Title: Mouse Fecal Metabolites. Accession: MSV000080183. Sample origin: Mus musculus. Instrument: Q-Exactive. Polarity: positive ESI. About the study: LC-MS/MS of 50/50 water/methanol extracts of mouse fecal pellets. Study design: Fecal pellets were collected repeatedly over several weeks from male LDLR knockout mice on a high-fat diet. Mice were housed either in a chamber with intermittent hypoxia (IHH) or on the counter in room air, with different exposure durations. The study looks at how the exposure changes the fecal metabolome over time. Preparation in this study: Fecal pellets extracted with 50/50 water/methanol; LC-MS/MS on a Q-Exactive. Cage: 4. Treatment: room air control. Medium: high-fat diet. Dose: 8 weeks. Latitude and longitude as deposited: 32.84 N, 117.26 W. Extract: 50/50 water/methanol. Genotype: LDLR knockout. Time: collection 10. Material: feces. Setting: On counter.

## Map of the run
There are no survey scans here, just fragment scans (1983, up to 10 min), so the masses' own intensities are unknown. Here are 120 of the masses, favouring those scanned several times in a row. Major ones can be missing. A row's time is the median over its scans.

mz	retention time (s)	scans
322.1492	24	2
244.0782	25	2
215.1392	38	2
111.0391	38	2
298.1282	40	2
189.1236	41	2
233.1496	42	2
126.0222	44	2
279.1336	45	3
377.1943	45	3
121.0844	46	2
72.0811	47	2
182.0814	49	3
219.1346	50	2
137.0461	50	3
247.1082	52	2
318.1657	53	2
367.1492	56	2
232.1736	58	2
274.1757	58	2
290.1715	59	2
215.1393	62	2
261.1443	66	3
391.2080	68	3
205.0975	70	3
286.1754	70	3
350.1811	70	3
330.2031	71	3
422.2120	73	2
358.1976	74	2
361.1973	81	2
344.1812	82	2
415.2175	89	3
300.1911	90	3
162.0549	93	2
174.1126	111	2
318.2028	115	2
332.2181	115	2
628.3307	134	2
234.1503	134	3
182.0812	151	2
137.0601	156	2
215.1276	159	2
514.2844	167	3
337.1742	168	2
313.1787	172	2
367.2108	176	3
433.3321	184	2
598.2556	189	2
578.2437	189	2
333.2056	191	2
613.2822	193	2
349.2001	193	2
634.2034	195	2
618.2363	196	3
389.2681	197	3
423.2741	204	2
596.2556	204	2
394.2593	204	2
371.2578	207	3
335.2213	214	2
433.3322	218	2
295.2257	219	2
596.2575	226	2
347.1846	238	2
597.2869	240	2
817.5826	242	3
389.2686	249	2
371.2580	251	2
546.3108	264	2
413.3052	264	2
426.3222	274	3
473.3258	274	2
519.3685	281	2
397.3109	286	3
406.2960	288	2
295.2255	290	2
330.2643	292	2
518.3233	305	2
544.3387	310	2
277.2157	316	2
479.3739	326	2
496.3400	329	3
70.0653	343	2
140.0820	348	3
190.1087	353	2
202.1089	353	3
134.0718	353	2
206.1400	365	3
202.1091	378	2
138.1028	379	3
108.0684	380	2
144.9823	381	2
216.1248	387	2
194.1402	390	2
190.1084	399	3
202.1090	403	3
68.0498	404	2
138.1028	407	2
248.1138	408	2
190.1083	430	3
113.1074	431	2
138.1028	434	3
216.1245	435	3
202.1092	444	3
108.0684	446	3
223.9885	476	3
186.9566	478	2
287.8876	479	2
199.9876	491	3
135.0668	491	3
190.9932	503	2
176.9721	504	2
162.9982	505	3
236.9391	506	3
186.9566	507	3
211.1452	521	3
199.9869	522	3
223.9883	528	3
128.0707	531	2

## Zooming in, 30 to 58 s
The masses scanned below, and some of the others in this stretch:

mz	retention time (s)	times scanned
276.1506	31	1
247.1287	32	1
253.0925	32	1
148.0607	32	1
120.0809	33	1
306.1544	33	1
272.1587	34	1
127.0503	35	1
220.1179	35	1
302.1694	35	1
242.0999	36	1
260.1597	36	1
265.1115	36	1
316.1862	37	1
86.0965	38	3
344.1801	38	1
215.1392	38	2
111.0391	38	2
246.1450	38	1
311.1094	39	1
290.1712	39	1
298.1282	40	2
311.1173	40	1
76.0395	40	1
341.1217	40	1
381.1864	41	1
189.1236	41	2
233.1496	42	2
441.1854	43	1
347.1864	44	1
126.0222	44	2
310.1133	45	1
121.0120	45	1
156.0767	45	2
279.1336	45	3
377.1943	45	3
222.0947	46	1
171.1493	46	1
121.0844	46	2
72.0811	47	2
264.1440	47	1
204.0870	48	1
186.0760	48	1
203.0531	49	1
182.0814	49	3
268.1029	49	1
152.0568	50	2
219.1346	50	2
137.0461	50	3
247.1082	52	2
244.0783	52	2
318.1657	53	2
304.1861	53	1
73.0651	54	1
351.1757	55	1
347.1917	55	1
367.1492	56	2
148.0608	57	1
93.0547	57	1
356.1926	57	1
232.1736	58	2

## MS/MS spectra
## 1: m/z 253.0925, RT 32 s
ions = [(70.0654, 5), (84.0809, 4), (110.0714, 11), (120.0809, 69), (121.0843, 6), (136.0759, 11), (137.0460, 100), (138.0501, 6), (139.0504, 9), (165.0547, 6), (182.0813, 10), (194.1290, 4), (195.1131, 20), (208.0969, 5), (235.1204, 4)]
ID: [M+H]+ of C10H12N4O4; a weak lead is Deoxyinosine, O=c1[nH]cnc2c1ncn2C1CC(O)C(CO)O1 or something close to it. A better scan would help confirm this. (p = 0.64).
Fragment ions: 182.0813 C9H12NO3+ (CHN3O lost); 137.0460 C5H5N4O+; 136.0759 C8H10NO+; 120.0809 C8H10N+; 110.0714 C5H8N3+; 84.0809 C5H10N+; 70.0654 C4H8N+
Ranked candidates for C10H12N4O4 [M+H]+: 0.31 Deoxyinosine, O=c1[nH]cnc2c1ncn2C1CC(O)C(CO)O1; 0.69 not listed

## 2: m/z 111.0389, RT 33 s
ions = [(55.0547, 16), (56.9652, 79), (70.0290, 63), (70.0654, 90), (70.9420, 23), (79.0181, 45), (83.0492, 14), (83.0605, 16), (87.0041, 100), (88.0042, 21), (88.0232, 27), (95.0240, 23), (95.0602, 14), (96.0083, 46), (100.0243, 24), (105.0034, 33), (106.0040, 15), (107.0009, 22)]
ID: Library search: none. Formula: undetermined.

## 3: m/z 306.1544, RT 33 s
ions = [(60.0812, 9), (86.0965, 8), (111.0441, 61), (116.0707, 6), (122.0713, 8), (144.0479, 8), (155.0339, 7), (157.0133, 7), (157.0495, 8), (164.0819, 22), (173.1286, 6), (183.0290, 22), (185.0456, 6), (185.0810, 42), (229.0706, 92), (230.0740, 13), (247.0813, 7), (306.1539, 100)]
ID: Best ion formula, uncertain: C13H24NO7+. A better scan would help confirm this. (p = 0.79).
Fragment ions: 306.1539 C13H24NO7+ precursor; 247.0813 C10H15O7+ (C3H9N lost); 229.0706 C10H13O6+; 185.0810 C9H13O4+; 157.0495 C7H9O4+; 157.0133 C6H5O5+; 155.0339 C7H7O4+; 116.0707 C5H10NO2+; 111.0441 C6H7O2+; 86.0965 C5H12N+; 60.0812 C3H10N+

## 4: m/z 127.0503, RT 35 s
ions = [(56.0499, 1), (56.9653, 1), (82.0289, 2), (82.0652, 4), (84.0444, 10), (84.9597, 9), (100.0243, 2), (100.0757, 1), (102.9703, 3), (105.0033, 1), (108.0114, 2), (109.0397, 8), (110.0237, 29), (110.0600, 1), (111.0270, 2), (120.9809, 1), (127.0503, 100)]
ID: [M+H]+ of C5H6N2O2, probably Thymine, Cc1cnc(O)nc1O. (p = 0.87). Likely class: Diazines.
Fragment ions: 127.0503 C5H7N2O2+ precursor; 110.0237 C5H4NO2+ (NH3 lost); 109.0397 C5H5N2O+ (H2O lost); 84.0444 C4H6NO+ (HNCO lost); 82.0289 C4H4NO+ (CH3NO lost); 56.0499 C3H6N+ (C2HNO2 lost)
Ranked candidates for C5H6N2O2 [M+H]+: 0.87 Thymine, Cc1cnc(O)nc1O; 0.13 not listed

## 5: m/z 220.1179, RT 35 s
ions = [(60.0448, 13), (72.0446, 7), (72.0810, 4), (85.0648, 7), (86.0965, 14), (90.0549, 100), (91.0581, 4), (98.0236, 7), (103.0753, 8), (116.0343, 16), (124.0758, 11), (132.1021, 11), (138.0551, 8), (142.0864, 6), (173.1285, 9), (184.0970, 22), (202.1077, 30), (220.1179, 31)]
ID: C9H17NO5, seen as [M+H]+. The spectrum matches pantothenic acid, CC(C)(CO)C(O)C(=O)NCCC(=O)O (MSI level 2). (Organic oxygen compounds > Organooxygen compounds).
Fragment ions: 220.1179 C9H18NO5+ precursor; 202.1077 C9H16NO4+ (H2O lost); 184.0970 C9H14NO3+ (2 H2O lost); 142.0864 C7H12NO2+ (C2H6O3 lost); 124.0758 C7H10NO+; 116.0343 C4H6NO3+ (piece *C(=O)NCCC(=O)O); 103.0753 C5H11O2+ (piece *C(O)C(C)(C)CO); 98.0236 C4H4NO2+; 90.0549 C3H8NO2+; 86.0965 C5H12N+; 85.0648 C5H9O+; 72.0446 C3H6NO+

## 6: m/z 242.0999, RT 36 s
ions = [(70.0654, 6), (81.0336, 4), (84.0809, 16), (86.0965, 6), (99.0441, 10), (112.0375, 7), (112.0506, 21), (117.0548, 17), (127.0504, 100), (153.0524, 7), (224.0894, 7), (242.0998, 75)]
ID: Elutes with scan 5, and together they fit one molecule, C9H17NO5, as [M+H]+ there and [M+Na]+ here. So this ion is probably C9H17NNaO5+.

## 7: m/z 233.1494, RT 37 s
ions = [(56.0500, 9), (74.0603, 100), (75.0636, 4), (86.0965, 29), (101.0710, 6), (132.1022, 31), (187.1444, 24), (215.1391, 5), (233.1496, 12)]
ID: Likely formula C10H20N2O4 ([M+H]+, ion C10H21N2O4+). (p = 0.99). Likely class: Carboxylic acids and derivatives.
Fragment ions: 233.1496 C10H21N2O4+ precursor; 215.1391 C10H19N2O3+ (H2O lost); 187.1444 C9H19N2O2+ (CH2O2 lost); 132.1022 C6H14NO2+; 101.0710 C4H9N2O+; 86.0965 C5H12N+; 74.0603 C3H8NO+; 56.0500 C3H6N+

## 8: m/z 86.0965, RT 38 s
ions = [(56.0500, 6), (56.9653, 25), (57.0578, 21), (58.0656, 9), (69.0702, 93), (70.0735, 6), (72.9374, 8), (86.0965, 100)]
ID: Likely formula C5H11N ([M+H]+, ion C5H12N+). A better scan would help confirm this. (p = 0.70).
Fragment ions: 86.0965 C5H12N+ precursor; 69.0702 C5H9+ (NH3 lost); 58.0656 C3H8N+ (C2H4 lost); 56.0500 C3H6N+ (C2H6 lost)
Ranked candidates for C5H11N [M+H]+: 0.14 Piperidine, C1CCNCC1; 0.06 pentan-2-imine, CCCC(C)=N; 0.80 not listed

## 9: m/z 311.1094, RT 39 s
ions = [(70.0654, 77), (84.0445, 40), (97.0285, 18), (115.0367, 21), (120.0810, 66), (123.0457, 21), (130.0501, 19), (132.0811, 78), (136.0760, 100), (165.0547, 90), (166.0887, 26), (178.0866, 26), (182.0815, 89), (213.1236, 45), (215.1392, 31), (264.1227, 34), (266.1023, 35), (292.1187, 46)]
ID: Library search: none. Formula: undetermined. Fragments with one fitting formula: 130.0501 C5H8NO3+, 84.0445 C4H6NO+, 70.0654 C4H8N+. Often a marker: 84.0445 (glutamate or glutamine fragment), 70.0654 (proline immonium); isomers are possible.

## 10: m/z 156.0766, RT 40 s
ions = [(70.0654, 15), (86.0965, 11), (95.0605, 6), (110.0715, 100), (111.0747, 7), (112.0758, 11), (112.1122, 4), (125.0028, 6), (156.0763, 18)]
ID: [M+H]+ of C6H9N3O2, probably histidine, NC(Cc1c[nH]cn1)C(=O)O. (p = 0.80). Likely class: Carboxylic acids and derivatives.
Fragment ions: 156.0763 C6H10N3O2+ precursor; 110.0715 C5H8N3+ histidine immonium; 95.0605 C5H7N2+ (CH3NO2 lost); 70.0654 C4H8N+ (C2H2N2O2 lost)
Ranked candidates for C6H9N3O2 [M+H]+: 0.80 histidine, NC(Cc1c[nH]cn1)C(=O)O; 0.04 2-(2-amino-1H-imidazol-5-yl)propanoic acid, CC(C(=O)O)c1cnc(N)[nH]1; 0.16 not listed

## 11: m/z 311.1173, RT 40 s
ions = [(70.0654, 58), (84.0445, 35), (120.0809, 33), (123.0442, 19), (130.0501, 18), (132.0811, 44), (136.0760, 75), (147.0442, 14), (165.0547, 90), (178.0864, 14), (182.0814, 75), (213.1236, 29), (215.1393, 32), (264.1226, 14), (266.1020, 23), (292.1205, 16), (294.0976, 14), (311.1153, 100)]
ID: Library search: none. Tentative formulas, best first: C13H19N4O3S+, score 0.11. Fragments with one fitting formula: 132.0811 C9H10N+, 130.0501 C5H8NO3+, 120.0809 C8H10N+, 84.0445 C4H6NO+, 70.0654 C4H8N+. Often a marker: 120.0809 (phenylalanine immonium), 84.0445 (glutamate or glutamine fragment), 70.0654 (proline immonium); isomers are possible.

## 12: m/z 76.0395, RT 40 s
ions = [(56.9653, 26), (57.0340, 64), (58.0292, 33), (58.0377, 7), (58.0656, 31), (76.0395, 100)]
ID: The ion is C2H6NO2+.

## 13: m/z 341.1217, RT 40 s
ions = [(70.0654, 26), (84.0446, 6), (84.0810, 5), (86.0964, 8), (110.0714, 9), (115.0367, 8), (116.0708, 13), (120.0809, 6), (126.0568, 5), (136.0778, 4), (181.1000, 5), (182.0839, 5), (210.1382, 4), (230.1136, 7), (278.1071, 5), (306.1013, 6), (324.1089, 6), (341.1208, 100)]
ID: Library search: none. Formula: undetermined. Fragments with one fitting formula: 120.0809 C8H10N+, 116.0708 C5H10NO2+, 86.0964 C5H12N+, 84.0810 C5H10N+, 84.0446 C4H6NO+, 70.0654 C4H8N+. Often a marker: 120.0809 (phenylalanine immonium), 86.0964 (leucine or isoleucine immonium), 84.0810 (lysine or pipecolate immonium); isomers are possible.

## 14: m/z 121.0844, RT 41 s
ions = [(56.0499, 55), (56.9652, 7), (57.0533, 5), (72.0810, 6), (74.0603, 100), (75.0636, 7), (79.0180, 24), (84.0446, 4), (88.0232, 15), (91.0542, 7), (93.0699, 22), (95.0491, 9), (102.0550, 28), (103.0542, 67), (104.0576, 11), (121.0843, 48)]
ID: Best ion formula, uncertain: C8H10N+. The selected precursor is its M+1 isotope peak.

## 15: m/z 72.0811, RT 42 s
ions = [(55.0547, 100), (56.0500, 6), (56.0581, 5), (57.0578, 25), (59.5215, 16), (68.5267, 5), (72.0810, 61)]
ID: The ion is C4H10N+. May be an in-source fragment. (p = 1.00).
Fragment ions: 72.0810 C4H10N+ precursor; 56.0500 C3H6N+ (CH4 lost); 55.0547 C4H7+ (NH3 lost)

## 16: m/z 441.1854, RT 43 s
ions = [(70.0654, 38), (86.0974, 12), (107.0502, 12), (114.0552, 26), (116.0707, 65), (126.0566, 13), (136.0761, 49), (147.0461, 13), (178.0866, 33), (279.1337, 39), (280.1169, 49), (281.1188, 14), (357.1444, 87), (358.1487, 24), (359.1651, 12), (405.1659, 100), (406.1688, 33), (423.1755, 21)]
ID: Likely formula C20H28N2O9 ([M+H]+, ion C20H29N2O9+). (p = 0.78).
Fragment ions: 423.1755 C20H27N2O8+ (H2O lost); 405.1659 C20H25N2O7+ (2 H2O lost); 357.1444 C19H21N2O5+; 280.1169 C14H18NO5+; 279.1337 C14H19N2O4+; 178.0866 C10H12NO2+; 136.0761 C8H10NO+; 116.0707 C5H10NO2+; 114.0552 C5H8NO2+; 107.0502 C7H7O+; 86.0974 C5H12N+; 70.0654 C4H8N+
Ranked candidates for C20H28N2O9 [M+H]+: 0.09 O=C(CNC(Cc1ccc(O)cc1)C(=O)N1CCCC1C(=O)O)C(O)C(O)C(O)CO (in silico); 0.05 O=C(O)C1CCCN1C(=O)C(Cc1ccc(O)cc1)NCC1(O)OC(CO)C(O)C1O (in silico); 0.86 not listed

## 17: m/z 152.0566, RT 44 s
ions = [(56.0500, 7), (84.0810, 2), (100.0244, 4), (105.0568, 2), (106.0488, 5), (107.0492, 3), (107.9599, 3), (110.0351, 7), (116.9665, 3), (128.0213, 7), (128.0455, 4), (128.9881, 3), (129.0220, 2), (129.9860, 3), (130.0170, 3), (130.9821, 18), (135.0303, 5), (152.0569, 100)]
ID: The ion is C5H6N5O+.

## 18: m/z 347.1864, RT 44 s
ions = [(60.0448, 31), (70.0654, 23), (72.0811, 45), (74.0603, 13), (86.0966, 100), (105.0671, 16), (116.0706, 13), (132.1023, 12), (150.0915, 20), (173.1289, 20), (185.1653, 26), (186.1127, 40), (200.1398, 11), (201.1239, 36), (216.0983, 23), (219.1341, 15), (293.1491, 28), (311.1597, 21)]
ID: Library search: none. Formula: undetermined. Fragments with one fitting formula: 116.0706 C5H10NO2+, 86.0966 C5H12N+, 74.0603 C3H8NO+, 72.0811 C4H10N+, 70.0654 C4H8N+, 60.0448 C2H6NO+. Often a marker: 86.0966 (leucine or isoleucine immonium), 70.0654 (proline immonium); isomers are possible.

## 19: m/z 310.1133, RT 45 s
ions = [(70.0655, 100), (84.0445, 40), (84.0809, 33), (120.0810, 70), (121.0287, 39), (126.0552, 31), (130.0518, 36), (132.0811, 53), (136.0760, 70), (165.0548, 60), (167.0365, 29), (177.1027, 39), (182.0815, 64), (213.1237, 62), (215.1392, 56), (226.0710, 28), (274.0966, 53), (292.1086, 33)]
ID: Likely formula C11H19NO9 ([M+H]+, ion C11H20NO9+). A better scan would help confirm this. (p = 0.81).
Fragment ions: 226.0710 C10H12NO5+; 182.0815 C9H12NO3+; 165.0548 C9H9O3+; 136.0760 C8H10NO+; 132.0811 C9H10N+; 126.0552 C6H8NO2+; 121.0287 C7H5O2+; 120.0810 C8H10N+; 84.0809 C5H10N+; 84.0445 C4H6NO+; 70.0655 C4H8N+
Ranked candidates for C11H19NO9 [M+H]+: 0.28 N-acetylneuraminate, CC(=O)NC1C(O)CC(O)(C(=O)O)OC1C(O)C(O)CO; 0.19 Aceneuramic acid, CC(=O)NC(C(O)CC(=O)C(=O)O)C(O)C(O)C(O)CO; 0.13 CC(=O)NC(C(O)C(O)CO)C1OC(O)(C(=O)O)CC1O; 0.05 CC(=O)NC1C(O)CC2(OC1C(O)C(O)CO)OC2(O)O; 0.04 CC(=O)NC1C(O)CC(O)(C(=O)O)OC(C(O)CO)C1O; 0.31 not listed

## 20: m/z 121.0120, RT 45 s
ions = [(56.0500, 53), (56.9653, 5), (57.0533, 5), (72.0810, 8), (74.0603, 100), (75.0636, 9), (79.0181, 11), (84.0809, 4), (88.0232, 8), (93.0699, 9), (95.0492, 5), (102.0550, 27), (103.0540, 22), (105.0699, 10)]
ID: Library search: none. Formula: undetermined.

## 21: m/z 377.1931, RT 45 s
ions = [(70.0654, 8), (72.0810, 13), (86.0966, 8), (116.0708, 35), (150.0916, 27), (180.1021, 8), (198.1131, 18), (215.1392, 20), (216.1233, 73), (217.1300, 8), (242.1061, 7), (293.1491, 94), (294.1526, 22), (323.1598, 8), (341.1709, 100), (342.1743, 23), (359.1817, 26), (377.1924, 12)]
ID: Likely formula C16H28N2O8 ([M+H]+, ion C16H29N2O8+). (p = 0.89). Likely class: Carboxylic acids and derivatives.
Fragment ions: 377.1924 C16H29N2O8+ precursor; 359.1817 C16H27N2O7+ (H2O lost); 341.1709 C16H25N2O6+ (2 H2O lost); 323.1598 C16H23N2O5+ (3 H2O lost); 293.1491 C15H21N2O4+; 216.1233 C10H18NO4+; 215.1392 C10H19N2O3+; 198.1131 C10H16NO3+; 180.1021 C10H14NO2+; 150.0916 C9H12NO+; 116.0708 C5H10NO2+; 86.0966 C5H12N+; 72.0810 C4H10N+; 70.0654 C4H8N+
Ranked candidates for C16H28N2O8 [M+H]+: 0.09 CC(C)C(NCC(=O)C(O)C(O)C(O)CO)C(=O)N1CCCC1C(=O)O (in silico); 0.05 CC(C)C(NCC1(O)OC(CO)C(O)C1O)C(=O)N1CCCC1C(=O)O (in silico); 0.86 not listed

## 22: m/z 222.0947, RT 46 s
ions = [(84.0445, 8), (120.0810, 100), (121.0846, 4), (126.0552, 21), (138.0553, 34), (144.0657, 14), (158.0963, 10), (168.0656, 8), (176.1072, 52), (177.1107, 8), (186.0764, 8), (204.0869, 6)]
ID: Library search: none. Formula: undetermined. Fragments with one fitting formula: 158.0963 C11H12N+, 120.0810 C8H10N+, 84.0445 C4H6NO+. Often a marker: 120.0810 (phenylalanine immonium); isomers are possible.

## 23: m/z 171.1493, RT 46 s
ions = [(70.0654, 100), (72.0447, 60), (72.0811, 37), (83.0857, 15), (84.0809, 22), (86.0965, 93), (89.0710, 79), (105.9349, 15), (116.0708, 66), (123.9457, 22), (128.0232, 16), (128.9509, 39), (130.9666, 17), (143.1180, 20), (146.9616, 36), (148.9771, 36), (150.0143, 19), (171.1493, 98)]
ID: Likely formula C9H18N2O ([M+H]+, ion C9H19N2O+). (p = 0.88).
Fragment ions: 171.1493 C9H19N2O+ precursor; 143.1180 C7H15N2O+ (C2H4 lost); 89.0710 C3H9N2O+ (C6H10 lost); 86.0965 C5H12N+ (C4H7NO lost); 84.0809 C5H10N+ (C4H9NO lost); 83.0857 C6H11+ (C3H8N2O lost); 72.0811 C4H10N+ (C5H9NO lost); 72.0447 C3H6NO+ (C6H13N lost); 70.0654 C4H8N+
Ranked candidates for C9H18N2O [M+H]+: 0.08 3-Cyclohexyl-1,1-dimethylurea, CN(C)C(=O)NC1CCCCC1; 0.05 [(E)-hex-2-enyl] N,N-dimethylcarbamimidate, CCCC=CCOC(=N)N(C)C; 0.87 not listed

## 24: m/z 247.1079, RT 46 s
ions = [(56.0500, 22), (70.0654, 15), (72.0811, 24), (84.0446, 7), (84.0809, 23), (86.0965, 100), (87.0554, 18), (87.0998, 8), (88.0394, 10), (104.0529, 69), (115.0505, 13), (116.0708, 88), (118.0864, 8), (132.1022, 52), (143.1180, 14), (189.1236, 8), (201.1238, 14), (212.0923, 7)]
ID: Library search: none. Formula: undetermined. Fragments with one fitting formula: 88.0394 C3H6NO2+, 87.0554 C3H7N2O+, 84.0809 C5H10N+, 84.0446 C4H6NO+, 72.0811 C4H10N+, 70.0654 C4H8N+, 56.0500 C3H6N+. Often a marker: 84.0809 (lysine or pipecolate immonium), 70.0654 (proline immonium); isomers are possible.

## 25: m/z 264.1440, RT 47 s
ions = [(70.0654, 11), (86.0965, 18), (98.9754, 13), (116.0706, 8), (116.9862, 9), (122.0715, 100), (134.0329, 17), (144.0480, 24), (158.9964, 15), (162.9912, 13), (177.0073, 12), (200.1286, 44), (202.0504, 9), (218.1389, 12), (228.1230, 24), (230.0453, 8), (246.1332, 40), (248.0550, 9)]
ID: Best ion formula, uncertain: C11H23N2O3S+. The selected precursor is its M+1 isotope peak.

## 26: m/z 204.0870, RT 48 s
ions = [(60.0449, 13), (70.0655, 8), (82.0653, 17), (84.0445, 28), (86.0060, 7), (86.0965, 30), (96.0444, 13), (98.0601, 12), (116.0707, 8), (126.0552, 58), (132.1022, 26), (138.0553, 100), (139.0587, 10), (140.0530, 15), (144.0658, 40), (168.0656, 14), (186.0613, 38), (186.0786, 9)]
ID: [M+H-H2O]+ of C8H15NO6; a weak lead is N-acetylglucosamine, CC(=O)NC1C(O)OC(CO)C(O)C1O or something close to it. (p = 0.59).
Fragment ions: 168.0656 C8H10NO3+ (2 H2O lost); 144.0658 C6H10NO3+ (C2H4O2 lost); 138.0553 C7H8NO2+; 132.1022 C6H14NO2+ (C2O3 lost); 126.0552 C6H8NO2+ (C2H6O3 lost); 116.0707 C5H10NO2+ (C3H4O3 lost); 98.0601 C5H8NO+; 96.0444 C5H6NO+; 86.0965 C5H12N+; 84.0445 C4H6NO+; 82.0653 C5H8N+; 70.0655 C4H8N+; 60.0449 C2H6NO+
Ranked candidates for C8H15NO6 [M+H-H2O]+: 0.17 N-acetylglucosamine, CC(=O)NC1C(O)OC(CO)C(O)C1O; 0.05 N-Acetyl-D-Mannosamine, CC(=O)NC(C=O)C(O)C(O)C(O)CO; 0.04 CC(=O)NC1C(O)C(O)OC(CO)C1O; 0.74 not listed

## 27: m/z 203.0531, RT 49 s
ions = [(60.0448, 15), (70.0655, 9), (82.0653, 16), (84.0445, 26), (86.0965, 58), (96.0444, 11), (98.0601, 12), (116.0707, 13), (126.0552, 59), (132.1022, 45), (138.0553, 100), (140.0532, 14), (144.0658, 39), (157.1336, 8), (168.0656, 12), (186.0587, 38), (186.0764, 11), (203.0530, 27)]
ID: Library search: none. Formula: undetermined. Fragments with one fitting formula: 84.0445 C4H6NO+, 82.0653 C5H8N+, 60.0448 C2H6NO+. Often a marker: 84.0445 (glutamate or glutamine fragment); isomers are possible.

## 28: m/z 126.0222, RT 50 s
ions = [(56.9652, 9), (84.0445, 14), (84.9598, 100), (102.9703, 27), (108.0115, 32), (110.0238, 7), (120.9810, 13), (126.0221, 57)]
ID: The ion is C2H8NO3S+. Some main peaks are unassigned, so the spectrum may be mixed.

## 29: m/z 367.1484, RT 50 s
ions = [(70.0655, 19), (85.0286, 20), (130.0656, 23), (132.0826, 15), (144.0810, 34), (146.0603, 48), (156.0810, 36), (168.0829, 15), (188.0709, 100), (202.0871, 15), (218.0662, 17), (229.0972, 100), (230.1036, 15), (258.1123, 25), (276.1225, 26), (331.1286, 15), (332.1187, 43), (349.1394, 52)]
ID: [M+H]+ of C17H22N2O7; probably 1-beta-D-Glucopyranosyl-L-tryptophan, NC(Cc1cn(C2OC(CO)C(O)C(O)C2O)c2ccccc12)C(=O)O or a near isomer. (p = 0.84).
Fragment ions: 349.1394 C17H21N2O6+ (H2O lost); 331.1286 C17H19N2O5+ (2 H2O lost); 276.1225 C15H18NO4+ (C2H5NO3 lost); 258.1123 C15H16NO3+; 230.1036 C10H16NO5+; 229.0972 C13H13N2O2+; 218.0662 C8H12NO6+; 202.0871 C12H12NO2+; 188.0709 C11H10NO2+; 156.0810 C11H10N+; 146.0603 C9H8NO+; 144.0810 C10H10N+; 130.0656 C9H8N+; 85.0286 C4H5O2+; 70.0655 C4H8N+

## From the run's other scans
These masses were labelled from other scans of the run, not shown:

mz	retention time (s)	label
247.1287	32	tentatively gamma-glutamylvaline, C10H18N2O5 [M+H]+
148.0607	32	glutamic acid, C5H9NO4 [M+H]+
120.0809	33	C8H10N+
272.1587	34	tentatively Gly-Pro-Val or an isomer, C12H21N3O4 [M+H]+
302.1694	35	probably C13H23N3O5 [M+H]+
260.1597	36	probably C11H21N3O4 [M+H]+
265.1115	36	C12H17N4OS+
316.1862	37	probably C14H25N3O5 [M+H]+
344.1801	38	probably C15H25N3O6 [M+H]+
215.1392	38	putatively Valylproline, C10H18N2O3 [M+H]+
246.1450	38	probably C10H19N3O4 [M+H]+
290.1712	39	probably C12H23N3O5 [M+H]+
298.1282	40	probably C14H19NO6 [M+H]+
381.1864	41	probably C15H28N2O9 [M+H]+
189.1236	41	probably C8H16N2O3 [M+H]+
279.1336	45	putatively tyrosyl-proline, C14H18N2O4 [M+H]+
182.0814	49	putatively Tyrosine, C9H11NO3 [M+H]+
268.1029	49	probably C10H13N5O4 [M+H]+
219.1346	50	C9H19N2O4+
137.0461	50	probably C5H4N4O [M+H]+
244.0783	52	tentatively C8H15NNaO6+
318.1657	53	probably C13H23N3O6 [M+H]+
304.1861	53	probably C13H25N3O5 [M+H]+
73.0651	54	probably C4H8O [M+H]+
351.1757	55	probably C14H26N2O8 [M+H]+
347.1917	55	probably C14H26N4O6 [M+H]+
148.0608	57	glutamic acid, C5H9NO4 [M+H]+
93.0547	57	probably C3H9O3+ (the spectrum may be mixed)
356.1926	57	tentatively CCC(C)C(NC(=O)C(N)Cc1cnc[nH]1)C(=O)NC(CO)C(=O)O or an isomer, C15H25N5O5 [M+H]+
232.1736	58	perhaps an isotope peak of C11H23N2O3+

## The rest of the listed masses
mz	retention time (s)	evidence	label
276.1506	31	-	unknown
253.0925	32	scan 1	tentatively Deoxyinosine or an isomer, C10H12N4O4 [M+H]+
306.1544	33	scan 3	tentatively C13H24NO7+
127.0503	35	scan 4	likely Thymine, C5H6N2O2 [M+H]+
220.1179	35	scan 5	putatively pantothenic acid, C9H17NO5 [M+H]+
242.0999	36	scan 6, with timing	probably [M+Na]+ of the molecule that gives 220.1179 (putatively pantothenic acid)
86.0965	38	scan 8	probably C5H11N [M+H]+
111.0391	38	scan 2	unknown
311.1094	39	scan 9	unknown
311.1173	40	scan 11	unknown
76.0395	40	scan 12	probably C2H6NO2+
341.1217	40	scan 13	unknown
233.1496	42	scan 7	probably C10H20N2O4 [M+H]+
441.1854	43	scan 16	probably C20H28N2O9 [M+H]+
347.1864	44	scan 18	unknown
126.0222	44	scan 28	probably C2H8NO3S+ (the spectrum may be mixed)
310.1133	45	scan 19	probably C11H19NO9 [M+H]+
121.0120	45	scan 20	unknown
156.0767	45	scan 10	likely histidine, C6H9N3O2 [M+H]+
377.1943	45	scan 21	probably C16H28N2O8 [M+H]+
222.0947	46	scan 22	unknown
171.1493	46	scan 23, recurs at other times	probably C9H18N2O [M+H]+ (perhaps background, or a peak's tail)
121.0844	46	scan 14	perhaps an isotope peak of C8H10N+
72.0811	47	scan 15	C4H10N+
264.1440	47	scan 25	perhaps an isotope peak of C11H23N2O3S+
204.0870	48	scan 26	tentatively N-acetylglucosamine or an isomer, C8H15NO6 [M+H-H2O]+
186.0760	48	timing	probably [M+H-2H2O]+ of the molecule that gives 204.0870 (tentatively N-acetylglucosamine or an isomer)
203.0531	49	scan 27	unknown
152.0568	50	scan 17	probably C5H6N5O+
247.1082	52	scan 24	unknown
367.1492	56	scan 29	likely 1-beta-D-Glucopyranosyl-L-tryptophan or an isomer, C17H22N2O7 [M+H]+

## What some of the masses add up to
- At 35 s, 2 masses probably come from one molecule, putatively pantothenic acid (C9H17NO5): 220.1179 [M+H]+ and 242.0999 [M+Na]+.
- At 48 s, 2 masses probably come from one molecule, tentatively N-acetylglucosamine or an isomer (C8H15NO6): 204.0870 [M+H-H2O]+ and 186.0760 [M+H-2H2O]+.